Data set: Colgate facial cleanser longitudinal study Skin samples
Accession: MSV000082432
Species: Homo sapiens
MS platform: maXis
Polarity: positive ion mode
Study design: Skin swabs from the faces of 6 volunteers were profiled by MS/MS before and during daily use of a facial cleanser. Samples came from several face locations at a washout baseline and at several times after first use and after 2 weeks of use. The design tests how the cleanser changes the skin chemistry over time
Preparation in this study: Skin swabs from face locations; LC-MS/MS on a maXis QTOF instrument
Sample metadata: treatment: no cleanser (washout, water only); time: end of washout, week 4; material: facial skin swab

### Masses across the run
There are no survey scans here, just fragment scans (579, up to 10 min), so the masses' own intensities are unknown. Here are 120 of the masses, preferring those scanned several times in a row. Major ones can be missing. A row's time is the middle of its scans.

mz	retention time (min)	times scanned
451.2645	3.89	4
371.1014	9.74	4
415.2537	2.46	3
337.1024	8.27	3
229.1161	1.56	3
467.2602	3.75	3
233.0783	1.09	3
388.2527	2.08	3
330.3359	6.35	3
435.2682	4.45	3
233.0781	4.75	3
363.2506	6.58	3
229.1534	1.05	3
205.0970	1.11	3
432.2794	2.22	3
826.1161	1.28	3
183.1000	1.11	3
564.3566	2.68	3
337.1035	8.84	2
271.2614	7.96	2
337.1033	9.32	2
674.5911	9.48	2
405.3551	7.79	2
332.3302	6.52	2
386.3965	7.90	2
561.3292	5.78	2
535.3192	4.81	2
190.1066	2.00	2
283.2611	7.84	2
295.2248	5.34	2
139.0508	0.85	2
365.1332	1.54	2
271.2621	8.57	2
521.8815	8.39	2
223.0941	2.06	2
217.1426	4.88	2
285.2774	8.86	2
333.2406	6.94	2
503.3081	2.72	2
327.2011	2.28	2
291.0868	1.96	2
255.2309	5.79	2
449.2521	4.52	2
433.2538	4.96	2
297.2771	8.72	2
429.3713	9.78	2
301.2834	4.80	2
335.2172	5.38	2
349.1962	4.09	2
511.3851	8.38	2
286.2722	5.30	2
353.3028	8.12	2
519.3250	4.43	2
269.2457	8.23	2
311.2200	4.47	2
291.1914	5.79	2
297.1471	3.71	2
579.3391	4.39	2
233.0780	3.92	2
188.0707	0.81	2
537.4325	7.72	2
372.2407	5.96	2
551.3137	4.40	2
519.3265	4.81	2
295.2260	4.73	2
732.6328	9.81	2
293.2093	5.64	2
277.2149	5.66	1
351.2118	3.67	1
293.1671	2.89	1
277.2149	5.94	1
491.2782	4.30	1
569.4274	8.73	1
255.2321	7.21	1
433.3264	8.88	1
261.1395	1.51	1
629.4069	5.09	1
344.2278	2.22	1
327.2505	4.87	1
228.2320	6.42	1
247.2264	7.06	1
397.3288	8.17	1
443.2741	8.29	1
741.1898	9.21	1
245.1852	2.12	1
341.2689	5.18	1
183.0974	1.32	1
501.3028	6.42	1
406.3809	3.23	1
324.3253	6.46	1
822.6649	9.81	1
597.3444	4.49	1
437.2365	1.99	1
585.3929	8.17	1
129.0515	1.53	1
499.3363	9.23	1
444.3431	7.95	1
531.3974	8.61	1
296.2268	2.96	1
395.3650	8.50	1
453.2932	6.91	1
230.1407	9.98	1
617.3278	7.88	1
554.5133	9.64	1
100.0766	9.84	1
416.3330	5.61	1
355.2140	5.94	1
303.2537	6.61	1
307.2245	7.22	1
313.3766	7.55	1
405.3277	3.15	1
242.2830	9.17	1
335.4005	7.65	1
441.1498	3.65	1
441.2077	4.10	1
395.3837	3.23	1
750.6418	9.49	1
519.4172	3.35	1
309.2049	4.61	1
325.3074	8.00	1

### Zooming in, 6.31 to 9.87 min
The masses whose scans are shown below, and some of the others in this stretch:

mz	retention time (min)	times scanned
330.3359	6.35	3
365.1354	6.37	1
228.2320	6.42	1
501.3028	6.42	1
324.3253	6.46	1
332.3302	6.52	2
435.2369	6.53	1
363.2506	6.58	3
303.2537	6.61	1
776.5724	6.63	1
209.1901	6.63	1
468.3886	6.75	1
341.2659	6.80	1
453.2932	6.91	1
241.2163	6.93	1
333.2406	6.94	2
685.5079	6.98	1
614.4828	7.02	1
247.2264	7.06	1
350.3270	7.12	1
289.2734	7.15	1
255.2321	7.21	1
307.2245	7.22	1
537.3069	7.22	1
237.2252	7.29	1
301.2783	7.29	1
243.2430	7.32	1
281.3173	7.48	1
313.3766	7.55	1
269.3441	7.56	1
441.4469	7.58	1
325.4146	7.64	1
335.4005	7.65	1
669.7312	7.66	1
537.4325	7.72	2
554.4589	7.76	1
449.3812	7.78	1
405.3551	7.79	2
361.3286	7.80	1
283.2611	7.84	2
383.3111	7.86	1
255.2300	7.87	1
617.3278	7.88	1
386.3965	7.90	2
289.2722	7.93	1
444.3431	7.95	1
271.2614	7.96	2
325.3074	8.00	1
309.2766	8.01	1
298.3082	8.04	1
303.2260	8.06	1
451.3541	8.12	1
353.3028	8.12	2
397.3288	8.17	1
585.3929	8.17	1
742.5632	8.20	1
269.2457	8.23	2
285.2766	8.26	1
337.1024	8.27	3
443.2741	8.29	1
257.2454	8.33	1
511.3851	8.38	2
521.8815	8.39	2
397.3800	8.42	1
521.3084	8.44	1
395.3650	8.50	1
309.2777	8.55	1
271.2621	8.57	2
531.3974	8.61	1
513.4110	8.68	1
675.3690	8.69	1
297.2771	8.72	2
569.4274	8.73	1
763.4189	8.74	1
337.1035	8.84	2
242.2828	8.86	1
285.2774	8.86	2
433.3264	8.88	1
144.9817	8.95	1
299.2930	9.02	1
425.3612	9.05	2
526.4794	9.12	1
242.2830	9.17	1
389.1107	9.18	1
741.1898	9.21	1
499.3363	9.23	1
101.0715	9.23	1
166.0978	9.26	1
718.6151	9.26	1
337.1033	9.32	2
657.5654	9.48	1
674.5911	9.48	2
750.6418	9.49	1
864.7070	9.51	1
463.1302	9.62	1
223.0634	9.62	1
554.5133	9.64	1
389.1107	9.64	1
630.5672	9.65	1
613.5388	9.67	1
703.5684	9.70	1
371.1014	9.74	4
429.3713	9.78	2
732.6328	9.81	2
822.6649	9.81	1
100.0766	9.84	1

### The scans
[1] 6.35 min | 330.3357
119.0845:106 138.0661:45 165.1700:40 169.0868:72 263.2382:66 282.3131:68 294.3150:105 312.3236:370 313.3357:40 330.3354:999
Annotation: Composition C20H44NO2+; not identified further.
Peak assignments:
  330.3354 = precursor
  312.3236 = C20H42NO+ loss of H2O
  294.3150 = C20H40N+ loss of 2 H2O
  282.3131 = C19H40N+ loss of CH4O2

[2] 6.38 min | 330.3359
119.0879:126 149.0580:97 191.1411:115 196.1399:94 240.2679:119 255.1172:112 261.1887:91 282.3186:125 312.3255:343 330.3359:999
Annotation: Best ion formula, uncertain: C20H44NO2+.

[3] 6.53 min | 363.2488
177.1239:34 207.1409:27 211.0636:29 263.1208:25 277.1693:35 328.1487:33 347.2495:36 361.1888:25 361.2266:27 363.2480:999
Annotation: Best ion formula, uncertain: C20H36NaO4+. This scan alone may not settle the call.

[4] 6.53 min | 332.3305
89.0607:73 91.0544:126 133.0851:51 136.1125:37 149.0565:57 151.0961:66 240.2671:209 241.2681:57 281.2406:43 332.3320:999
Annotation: [M]+ of C23H42N; a weak lead is Benzyl-dimethyl-tetradecylammonium, CCCCCCCCCCCCCC[N+](C)(C)Cc1ccccc1 or something close to it.

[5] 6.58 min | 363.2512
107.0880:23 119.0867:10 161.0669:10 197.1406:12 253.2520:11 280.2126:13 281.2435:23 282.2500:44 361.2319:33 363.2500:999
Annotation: Best ion formula, uncertain: C20H36NaO4+. This scan alone may not settle the call.

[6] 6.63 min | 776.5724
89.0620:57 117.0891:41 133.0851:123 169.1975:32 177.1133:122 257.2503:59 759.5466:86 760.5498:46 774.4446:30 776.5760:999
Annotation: Best ion formula, uncertain: C38H82NO14+.
Peak assignments:
  776.5760 = precursor
  759.5466 = C38H79O14+ loss of NH3
  177.1133 = C8H17O4+
  133.0851 = C6H13O3+

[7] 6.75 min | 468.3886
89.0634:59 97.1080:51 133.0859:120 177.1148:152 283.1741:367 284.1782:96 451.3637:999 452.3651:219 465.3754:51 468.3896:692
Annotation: Ion C24H54NO7+, likely [M+NH4]+ of C24H50O7; structure open. This scan alone may not settle the call.
Candidates for C24H50O7 [M+NH4]+, with the chance of each:
  Hexaethylene glycol monododecyl ether, CCCCCCCCCCCCOCCOCCOCCOCCOCCOCCO (28%)
  CC(C)CC(C)CC(OCCOCCOCCOCCOCCOCCO)C(C)(C)C (4%)
  something else (68%)
Peak assignments:
  468.3896 = precursor
  451.3637 = C24H51O7+ loss of NH3
  283.1741 = C12H27O7+

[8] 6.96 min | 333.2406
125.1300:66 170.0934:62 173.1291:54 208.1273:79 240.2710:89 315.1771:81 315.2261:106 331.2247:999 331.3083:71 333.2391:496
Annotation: Best ion formula, uncertain: C16H33N2O5+. This scan alone may not settle the call.

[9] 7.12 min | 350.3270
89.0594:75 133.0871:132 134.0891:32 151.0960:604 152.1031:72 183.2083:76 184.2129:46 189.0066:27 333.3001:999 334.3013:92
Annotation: Ion C19H44NO4+, likely [M+NH4]+ of C19H40O4; structure open. Class: Organooxygen compounds.
Candidates for C19H40O4 [M+NH4]+, with the chance of each:
  2-[2-(2-tridecoxyethoxy)ethoxy]ethanol, CCCCCCCCCCCCCOCCOCCOCCO (50%)
  2-[2-[2-(11-methyldodecoxy)ethoxy]ethoxy]ethanol, CC(C)CCCCCCCCCCOCCOCCOCCO (8%)
  something else (42%)
Peak assignments:
  333.3001 = C19H41O4+ loss of NH3
  151.0960 = C6H15O4+

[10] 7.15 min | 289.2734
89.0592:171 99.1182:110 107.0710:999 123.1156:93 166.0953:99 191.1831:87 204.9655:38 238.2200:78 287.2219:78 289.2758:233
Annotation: Ion C17H37O3+, likely [M+H]+ of C17H36O3; structure open.
Candidates for C17H36O3 [M+H]+, with the chance of each:
  2-(2-tridecoxyethoxy)ethanol, CCCCCCCCCCCCCOCCOCCO (39%)
  2-[2-(11-methyldodecoxy)ethoxy]ethanol, CC(C)CCCCCCCCCCOCCOCCO (4%)
  something else (57%)
Peak assignments:
  289.2758 = precursor
  123.1156 = C9H15+
  107.0710 = C4H11O3+

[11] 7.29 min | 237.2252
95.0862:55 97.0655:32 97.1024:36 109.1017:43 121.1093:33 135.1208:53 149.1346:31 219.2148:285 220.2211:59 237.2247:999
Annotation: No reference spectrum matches. Formula: undetermined. Precursor loses H2O to 219.2148.

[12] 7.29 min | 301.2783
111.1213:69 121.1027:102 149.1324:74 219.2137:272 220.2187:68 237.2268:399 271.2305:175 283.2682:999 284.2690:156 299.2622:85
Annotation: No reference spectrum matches. Formula: undetermined. Precursor loses H2O to 283.2682.

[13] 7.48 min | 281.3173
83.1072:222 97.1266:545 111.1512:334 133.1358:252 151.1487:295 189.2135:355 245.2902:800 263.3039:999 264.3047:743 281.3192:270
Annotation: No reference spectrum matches. Formula: undetermined.

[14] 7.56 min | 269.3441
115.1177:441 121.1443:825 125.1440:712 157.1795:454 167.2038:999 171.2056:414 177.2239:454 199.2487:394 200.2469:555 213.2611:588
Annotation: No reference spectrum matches. Formula: undetermined.

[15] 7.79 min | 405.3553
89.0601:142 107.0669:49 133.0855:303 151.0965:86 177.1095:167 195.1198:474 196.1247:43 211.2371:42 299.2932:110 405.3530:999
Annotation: Composition C23H49O5+; not identified further. This scan alone may not settle the call.

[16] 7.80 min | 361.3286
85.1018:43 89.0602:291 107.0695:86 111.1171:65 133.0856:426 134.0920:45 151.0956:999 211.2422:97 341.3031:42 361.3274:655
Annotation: [M+H]+ of C21H44O4; a weak lead is 2-[2-(2-pentadecoxyethoxy)ethoxy]ethanol, CCCCCCCCCCCCCCCOCCOCCOCCO or something close to it.
Peak assignments:
  361.3274 = precursor
  211.2422 = C15H31+
  151.0956 = C6H15O4+
  111.1171 = C8H15+
  107.0695 = C4H11O3+
  85.1018 = C6H13+

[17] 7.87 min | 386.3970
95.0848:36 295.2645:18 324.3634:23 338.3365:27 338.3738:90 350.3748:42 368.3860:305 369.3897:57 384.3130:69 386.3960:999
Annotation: Best ion formula, uncertain: C24H52NO2+.
Peak assignments:
  386.3960 = precursor
  368.3860 = C24H50NO+ loss of H2O
  350.3748 = C24H48N+ loss of 2 H2O
  324.3634 = C22H46N+ loss of C2H6O2
  95.0848 = C7H11+

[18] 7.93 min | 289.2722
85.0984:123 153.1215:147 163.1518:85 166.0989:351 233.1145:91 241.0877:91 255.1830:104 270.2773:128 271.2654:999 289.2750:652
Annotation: Best ion formula, uncertain: C17H37O3+. This ion alone may not settle the call.

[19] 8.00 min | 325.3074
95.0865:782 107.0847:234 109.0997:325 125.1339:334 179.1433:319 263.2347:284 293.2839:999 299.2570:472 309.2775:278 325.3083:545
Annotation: Best ion formula, uncertain: C21H41O2+. This scan alone may not settle the call.

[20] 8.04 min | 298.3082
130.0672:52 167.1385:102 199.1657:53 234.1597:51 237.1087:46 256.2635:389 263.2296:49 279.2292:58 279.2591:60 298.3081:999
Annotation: Best ion formula, uncertain: C19H40NO+. This scan alone may not settle the call.

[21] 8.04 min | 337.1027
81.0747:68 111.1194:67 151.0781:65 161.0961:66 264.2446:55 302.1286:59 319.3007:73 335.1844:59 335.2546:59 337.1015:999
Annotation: Best ion formula, uncertain: C18H18NaO5+. This scan alone may not settle the call.

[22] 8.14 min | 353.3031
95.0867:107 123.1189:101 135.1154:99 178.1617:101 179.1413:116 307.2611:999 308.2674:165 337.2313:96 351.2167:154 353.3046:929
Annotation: Best ion formula, uncertain: C22H41O3+. This scan alone may not settle the call.
Peak assignments:
  353.3046 = precursor
  307.2611 = C20H35O2+ loss of C2H6O
  179.1413 = C12H19O+
  135.1154 = C10H15+
  95.0867 = C7H11+

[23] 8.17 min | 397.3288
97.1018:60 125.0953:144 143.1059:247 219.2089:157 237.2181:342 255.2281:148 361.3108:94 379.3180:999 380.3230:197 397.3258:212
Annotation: Composition C24H45O4+; not identified further.
Peak assignments:
  379.3180 = C24H43O3+ loss of H2O
  361.3108 = C24H41O2+ loss of 2 H2O
  219.2089 = C16H27+
  143.1059 = C8H15O2+
  125.0953 = C8H13O+
  97.1018 = C7H13+

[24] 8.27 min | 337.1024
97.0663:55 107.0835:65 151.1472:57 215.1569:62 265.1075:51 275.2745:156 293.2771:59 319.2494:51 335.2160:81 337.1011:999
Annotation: Best ion formula, uncertain: C18H18NaO5+. This scan alone may not settle the call.

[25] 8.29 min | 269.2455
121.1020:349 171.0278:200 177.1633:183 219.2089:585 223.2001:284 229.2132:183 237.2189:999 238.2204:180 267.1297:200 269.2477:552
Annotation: Best ion formula, uncertain: C17H33O2+. Much of the strong signal is not assigned to this ion.

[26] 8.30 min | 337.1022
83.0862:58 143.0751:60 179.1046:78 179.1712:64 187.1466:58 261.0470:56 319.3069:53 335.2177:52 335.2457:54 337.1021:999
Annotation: Best ion formula, uncertain: C18H18NaO5+. This scan alone may not settle the call.

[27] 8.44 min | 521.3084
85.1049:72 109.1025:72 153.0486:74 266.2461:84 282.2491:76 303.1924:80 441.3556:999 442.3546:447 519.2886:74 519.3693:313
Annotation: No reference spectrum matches. Formula: undetermined.

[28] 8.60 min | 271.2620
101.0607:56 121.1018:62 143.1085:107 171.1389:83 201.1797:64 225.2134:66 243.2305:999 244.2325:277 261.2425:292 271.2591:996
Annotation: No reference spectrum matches. Candidate ion formulas, none certain: C17H35O2+, score 0.38. Precursor loses C2H4 to 243.2305. By mass alone: 171.1389 C10H19O2+, 101.0607 C5H9O2+.

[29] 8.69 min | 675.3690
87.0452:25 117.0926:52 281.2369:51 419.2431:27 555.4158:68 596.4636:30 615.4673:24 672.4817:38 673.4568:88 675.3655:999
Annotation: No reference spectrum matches. Formula: undetermined. By mass alone: 87.0452 C4H7O2+.

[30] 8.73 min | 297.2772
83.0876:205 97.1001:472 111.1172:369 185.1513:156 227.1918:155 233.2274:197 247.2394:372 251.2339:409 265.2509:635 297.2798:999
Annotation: Composition C19H37O2+; not identified further.

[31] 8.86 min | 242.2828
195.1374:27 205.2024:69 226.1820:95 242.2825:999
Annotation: Best ion formula, uncertain: C16H36N+.

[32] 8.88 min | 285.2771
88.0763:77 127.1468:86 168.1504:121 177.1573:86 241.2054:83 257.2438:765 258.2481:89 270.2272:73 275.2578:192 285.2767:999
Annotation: Best ion formula, uncertain: C18H37O2+.

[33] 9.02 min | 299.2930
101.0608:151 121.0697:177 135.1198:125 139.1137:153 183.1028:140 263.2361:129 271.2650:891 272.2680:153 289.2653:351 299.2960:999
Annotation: Ion C19H39O2+, likely [M+H]+ of C19H38O2; structure open.

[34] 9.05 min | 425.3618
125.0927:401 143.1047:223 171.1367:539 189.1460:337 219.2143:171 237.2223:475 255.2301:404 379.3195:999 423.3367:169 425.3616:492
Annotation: Best ion formula, uncertain: C26H49O4+.
Candidates for C26H48O4 [M+H]+, with the chance of each:
  4-heptyl-8-tridecyl-1,5-dioxocane-2,6-dione, CCCCCCCCCCCCCC1CC(=O)OC(CCCCCCC)CC(=O)O1 (7%)
  7-[(Z)-hexadec-9-enoyl]oxydecanoic acid, CCCCCCC=CCCCCCCCC(=O)OC(CCC)CCCCCC(=O)O (6%)
  CCCCCCCCC=CCCCCCCCC(=O)OCCCCCCCC(=O)O (in silico) (3%)
  3-hydroxy octanoic acid-C18:1, CCCCCCCCC=CCCCCCCCC(=O)OC(CCCCC)CC(=O)O (3%)
  something else (81%)
Peak assignments:
  425.3616 = precursor
  379.3195 = C24H43O3+ loss of C2H6O
  255.2301 = C16H31O2+
  237.2223 = C16H29O+
  171.1367 = C10H19O2+

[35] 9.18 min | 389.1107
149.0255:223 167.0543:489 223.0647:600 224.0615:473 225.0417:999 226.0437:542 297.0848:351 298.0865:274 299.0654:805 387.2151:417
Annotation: Likely siloxane background ion.

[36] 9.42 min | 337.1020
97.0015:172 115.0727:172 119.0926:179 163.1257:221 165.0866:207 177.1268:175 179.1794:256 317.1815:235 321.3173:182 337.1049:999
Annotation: Best ion formula, uncertain: C18H18NaO5+. This scan alone may not settle the call. Much of the strong signal is not assigned to this ion.

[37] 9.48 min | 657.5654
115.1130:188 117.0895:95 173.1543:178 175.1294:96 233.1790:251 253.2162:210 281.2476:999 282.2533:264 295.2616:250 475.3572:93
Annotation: Best ion formula, uncertain: C39H77O7+.
Peak assignments:
  295.2616 = C19H35O2+
  281.2476 = C18H33O2+
  253.2162 = C16H29O2+
  173.1543 = C10H21O2+
  117.0895 = C6H13O2+

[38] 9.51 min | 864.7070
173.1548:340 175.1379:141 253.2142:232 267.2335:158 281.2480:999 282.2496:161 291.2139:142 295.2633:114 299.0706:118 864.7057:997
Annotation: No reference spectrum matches. Formula: undetermined.

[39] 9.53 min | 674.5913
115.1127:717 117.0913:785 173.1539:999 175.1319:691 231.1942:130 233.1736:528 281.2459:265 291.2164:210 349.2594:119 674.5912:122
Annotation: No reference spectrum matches. Candidate ion formulas, none certain: C39H80NO7+, score 0.78. Assuming C39H80NO7+: assigned product ions: 349.2594 C18H37O6+, 291.2164 C15H31O5+, 281.2459 C18H33O2+, 233.1736 C12H25O4+, 231.1942 C13H27O3+, 175.1319 C9H19O3+, 173.1539 C10H21O2+, 117.0913 C6H13O2+, 115.1127 C7H15O+.

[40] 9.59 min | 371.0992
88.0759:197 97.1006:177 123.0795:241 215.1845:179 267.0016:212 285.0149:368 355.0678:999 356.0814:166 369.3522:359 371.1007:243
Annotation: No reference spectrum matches. Formula: undetermined. By mass alone: 97.1006 C7H13+, 88.0759 C4H10NO+.

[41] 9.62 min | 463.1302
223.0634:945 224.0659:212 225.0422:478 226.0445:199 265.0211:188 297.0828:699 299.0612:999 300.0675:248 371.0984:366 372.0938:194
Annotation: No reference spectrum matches. Formula: undetermined.

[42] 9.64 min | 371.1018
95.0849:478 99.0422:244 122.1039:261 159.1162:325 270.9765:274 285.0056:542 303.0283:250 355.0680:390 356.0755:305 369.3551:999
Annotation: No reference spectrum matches. Formula: undetermined.

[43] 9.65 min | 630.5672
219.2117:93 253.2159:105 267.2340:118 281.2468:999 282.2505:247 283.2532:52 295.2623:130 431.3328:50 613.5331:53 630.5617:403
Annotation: Best ion formula, uncertain: C37H76NO6+. This ion alone may not settle the call.
Peak assignments:
  630.5617 = precursor
  431.3328 = C24H47O6+
  295.2623 = C19H35O2+
  281.2468 = C18H33O2+
  253.2159 = C16H29O2+
  219.2117 = C16H27+

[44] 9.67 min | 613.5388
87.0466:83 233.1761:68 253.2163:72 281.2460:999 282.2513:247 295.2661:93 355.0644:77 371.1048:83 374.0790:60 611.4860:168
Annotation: Best ion formula, uncertain: C37H73O6+.
Peak assignments:
  281.2460 = C18H33O2+
  253.2163 = C16H29O2+
  233.1761 = C12H25O4+

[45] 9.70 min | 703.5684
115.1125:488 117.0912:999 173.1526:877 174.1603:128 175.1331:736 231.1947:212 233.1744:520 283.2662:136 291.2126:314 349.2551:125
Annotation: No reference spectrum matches. Formula: undetermined. By mass alone: 174.1603 C8H20N3O+, 115.1125 C7H15O+.

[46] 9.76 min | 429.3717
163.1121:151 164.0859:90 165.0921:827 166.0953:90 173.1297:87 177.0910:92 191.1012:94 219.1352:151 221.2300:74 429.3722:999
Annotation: Composition C29H49O2+; not identified further.
Peak assignments:
  429.3722 = precursor
  177.0910 = C11H13O2+
  165.0921 = C10H13O2+
  163.1121 = C11H15O+

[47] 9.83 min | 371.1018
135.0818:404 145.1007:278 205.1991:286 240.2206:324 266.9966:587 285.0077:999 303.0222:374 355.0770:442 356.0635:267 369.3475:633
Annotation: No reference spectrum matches. Formula: undetermined. By mass alone: 145.1007 C11H13+.

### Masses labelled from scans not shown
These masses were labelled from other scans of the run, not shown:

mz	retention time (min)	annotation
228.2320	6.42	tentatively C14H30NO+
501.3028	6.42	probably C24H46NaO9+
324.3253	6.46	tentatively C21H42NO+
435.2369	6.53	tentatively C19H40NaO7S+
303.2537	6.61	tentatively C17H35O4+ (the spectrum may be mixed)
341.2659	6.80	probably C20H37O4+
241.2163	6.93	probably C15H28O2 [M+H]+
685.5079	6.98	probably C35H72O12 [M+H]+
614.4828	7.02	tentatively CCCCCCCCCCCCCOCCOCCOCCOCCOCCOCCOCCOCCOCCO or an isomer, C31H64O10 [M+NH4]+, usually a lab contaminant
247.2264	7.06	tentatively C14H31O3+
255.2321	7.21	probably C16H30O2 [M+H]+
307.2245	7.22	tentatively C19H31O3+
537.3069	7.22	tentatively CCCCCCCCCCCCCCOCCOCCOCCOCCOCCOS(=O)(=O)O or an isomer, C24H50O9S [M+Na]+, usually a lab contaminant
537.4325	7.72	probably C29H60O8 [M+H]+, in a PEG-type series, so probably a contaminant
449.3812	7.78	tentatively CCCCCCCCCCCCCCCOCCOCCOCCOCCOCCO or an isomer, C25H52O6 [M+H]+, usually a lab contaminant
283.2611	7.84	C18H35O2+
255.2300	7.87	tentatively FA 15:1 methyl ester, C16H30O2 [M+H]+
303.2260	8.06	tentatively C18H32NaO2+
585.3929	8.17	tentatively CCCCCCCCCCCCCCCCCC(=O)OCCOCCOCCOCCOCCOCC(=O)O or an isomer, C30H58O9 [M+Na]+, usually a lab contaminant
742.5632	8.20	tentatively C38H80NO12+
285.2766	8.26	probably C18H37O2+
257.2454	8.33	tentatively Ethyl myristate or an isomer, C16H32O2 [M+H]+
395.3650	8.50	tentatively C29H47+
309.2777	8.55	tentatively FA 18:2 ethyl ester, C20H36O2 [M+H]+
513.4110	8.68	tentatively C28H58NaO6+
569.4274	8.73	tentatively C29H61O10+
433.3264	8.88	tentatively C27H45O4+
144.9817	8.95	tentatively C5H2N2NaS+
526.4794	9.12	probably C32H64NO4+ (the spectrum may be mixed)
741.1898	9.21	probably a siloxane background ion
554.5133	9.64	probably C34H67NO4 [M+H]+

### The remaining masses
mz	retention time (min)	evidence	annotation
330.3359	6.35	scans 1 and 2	C20H44NO2+
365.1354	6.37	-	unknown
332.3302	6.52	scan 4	tentatively Benzyl-dimethyl-tetradecylammonium or an isomer, C23H42N [M]+, usually a lab contaminant
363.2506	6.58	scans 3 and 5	tentatively C20H36NaO4+
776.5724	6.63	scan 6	tentatively C38H82NO14+
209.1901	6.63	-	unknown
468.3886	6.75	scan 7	probably C24H50O7 [M+NH4]+
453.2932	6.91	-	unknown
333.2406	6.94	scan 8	tentatively C16H33N2O5+
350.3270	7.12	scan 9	probably C19H40O4 [M+NH4]+
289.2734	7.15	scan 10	probably C17H36O3 [M+H]+
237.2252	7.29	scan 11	unknown
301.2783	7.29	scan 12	unknown
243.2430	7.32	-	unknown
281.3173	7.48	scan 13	unknown
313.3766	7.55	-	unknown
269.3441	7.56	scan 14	unknown
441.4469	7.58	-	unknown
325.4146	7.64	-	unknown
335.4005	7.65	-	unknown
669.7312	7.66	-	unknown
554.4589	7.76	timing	probably [M+NH4]+ of the molecule that gives 537.4325 (C29H60O8), in a PEG-type series, so probably a contaminant
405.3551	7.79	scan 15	probably C23H49O5+, in a PEG-type series, so probably a contaminant
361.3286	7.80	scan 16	tentatively 2-[2-(2-pentadecoxyethoxy)ethoxy]ethanol or an isomer, C21H44O4 [M+H]+, usually a lab contaminant
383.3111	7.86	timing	probably [M+Na]+ of the molecule that gives 361.3286 (tentatively 2-[2-(2-pentadecoxyethoxy)ethoxy]ethanol or an isomer), usually a lab contaminant
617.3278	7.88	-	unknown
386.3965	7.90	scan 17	tentatively C24H52NO2+
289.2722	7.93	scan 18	tentatively C17H37O3+
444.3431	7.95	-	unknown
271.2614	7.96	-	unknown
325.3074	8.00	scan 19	tentatively C21H41O2+
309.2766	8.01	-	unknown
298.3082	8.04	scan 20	tentatively C19H40NO+
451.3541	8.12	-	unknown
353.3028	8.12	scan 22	tentatively C22H41O3+
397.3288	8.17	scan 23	C24H45O4+
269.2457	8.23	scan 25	tentatively C17H33O2+ (the spectrum may be mixed)
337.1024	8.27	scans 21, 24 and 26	tentatively C18H18NaO5+
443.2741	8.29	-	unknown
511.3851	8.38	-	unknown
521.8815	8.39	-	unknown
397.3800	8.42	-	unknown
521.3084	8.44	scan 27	unknown
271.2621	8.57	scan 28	unknown
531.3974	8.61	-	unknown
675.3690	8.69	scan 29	unknown
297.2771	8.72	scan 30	probably C19H37O2+
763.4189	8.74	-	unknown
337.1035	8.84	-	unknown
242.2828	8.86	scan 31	tentatively C16H36N+
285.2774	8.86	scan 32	tentatively C18H37O2+
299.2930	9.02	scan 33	probably C19H38O2 [M+H]+
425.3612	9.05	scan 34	tentatively C26H49O4+
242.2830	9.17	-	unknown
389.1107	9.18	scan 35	probably a siloxane background ion
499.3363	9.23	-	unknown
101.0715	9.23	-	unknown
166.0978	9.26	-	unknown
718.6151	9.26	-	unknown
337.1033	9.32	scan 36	tentatively C18H18NaO5+ (the spectrum may be mixed)
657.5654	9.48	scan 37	tentatively C39H77O7+
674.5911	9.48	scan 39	unknown
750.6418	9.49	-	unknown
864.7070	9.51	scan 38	unknown
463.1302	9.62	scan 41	unknown
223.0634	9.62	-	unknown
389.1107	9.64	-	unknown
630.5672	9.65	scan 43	tentatively C37H76NO6+
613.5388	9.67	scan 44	tentatively C37H73O6+
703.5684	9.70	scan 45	unknown
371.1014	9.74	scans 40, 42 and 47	unknown
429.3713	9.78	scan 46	C29H49O2+
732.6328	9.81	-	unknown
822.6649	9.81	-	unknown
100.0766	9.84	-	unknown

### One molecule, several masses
- At 7.72 min, 2 masses probably come from one molecule, C29H60O8, in a PEG-type series, so probably a contaminant: 537.4325 [M+H]+ and 554.4589 [M+NH4]+.
- At 7.80 min, 2 masses probably come from one molecule, tentatively 2-[2-(2-pentadecoxyethoxy)ethoxy]ethanol or an isomer (C21H44O4), usually a lab contaminant: 361.3286 [M+H]+ and 383.3111 [M+Na]+.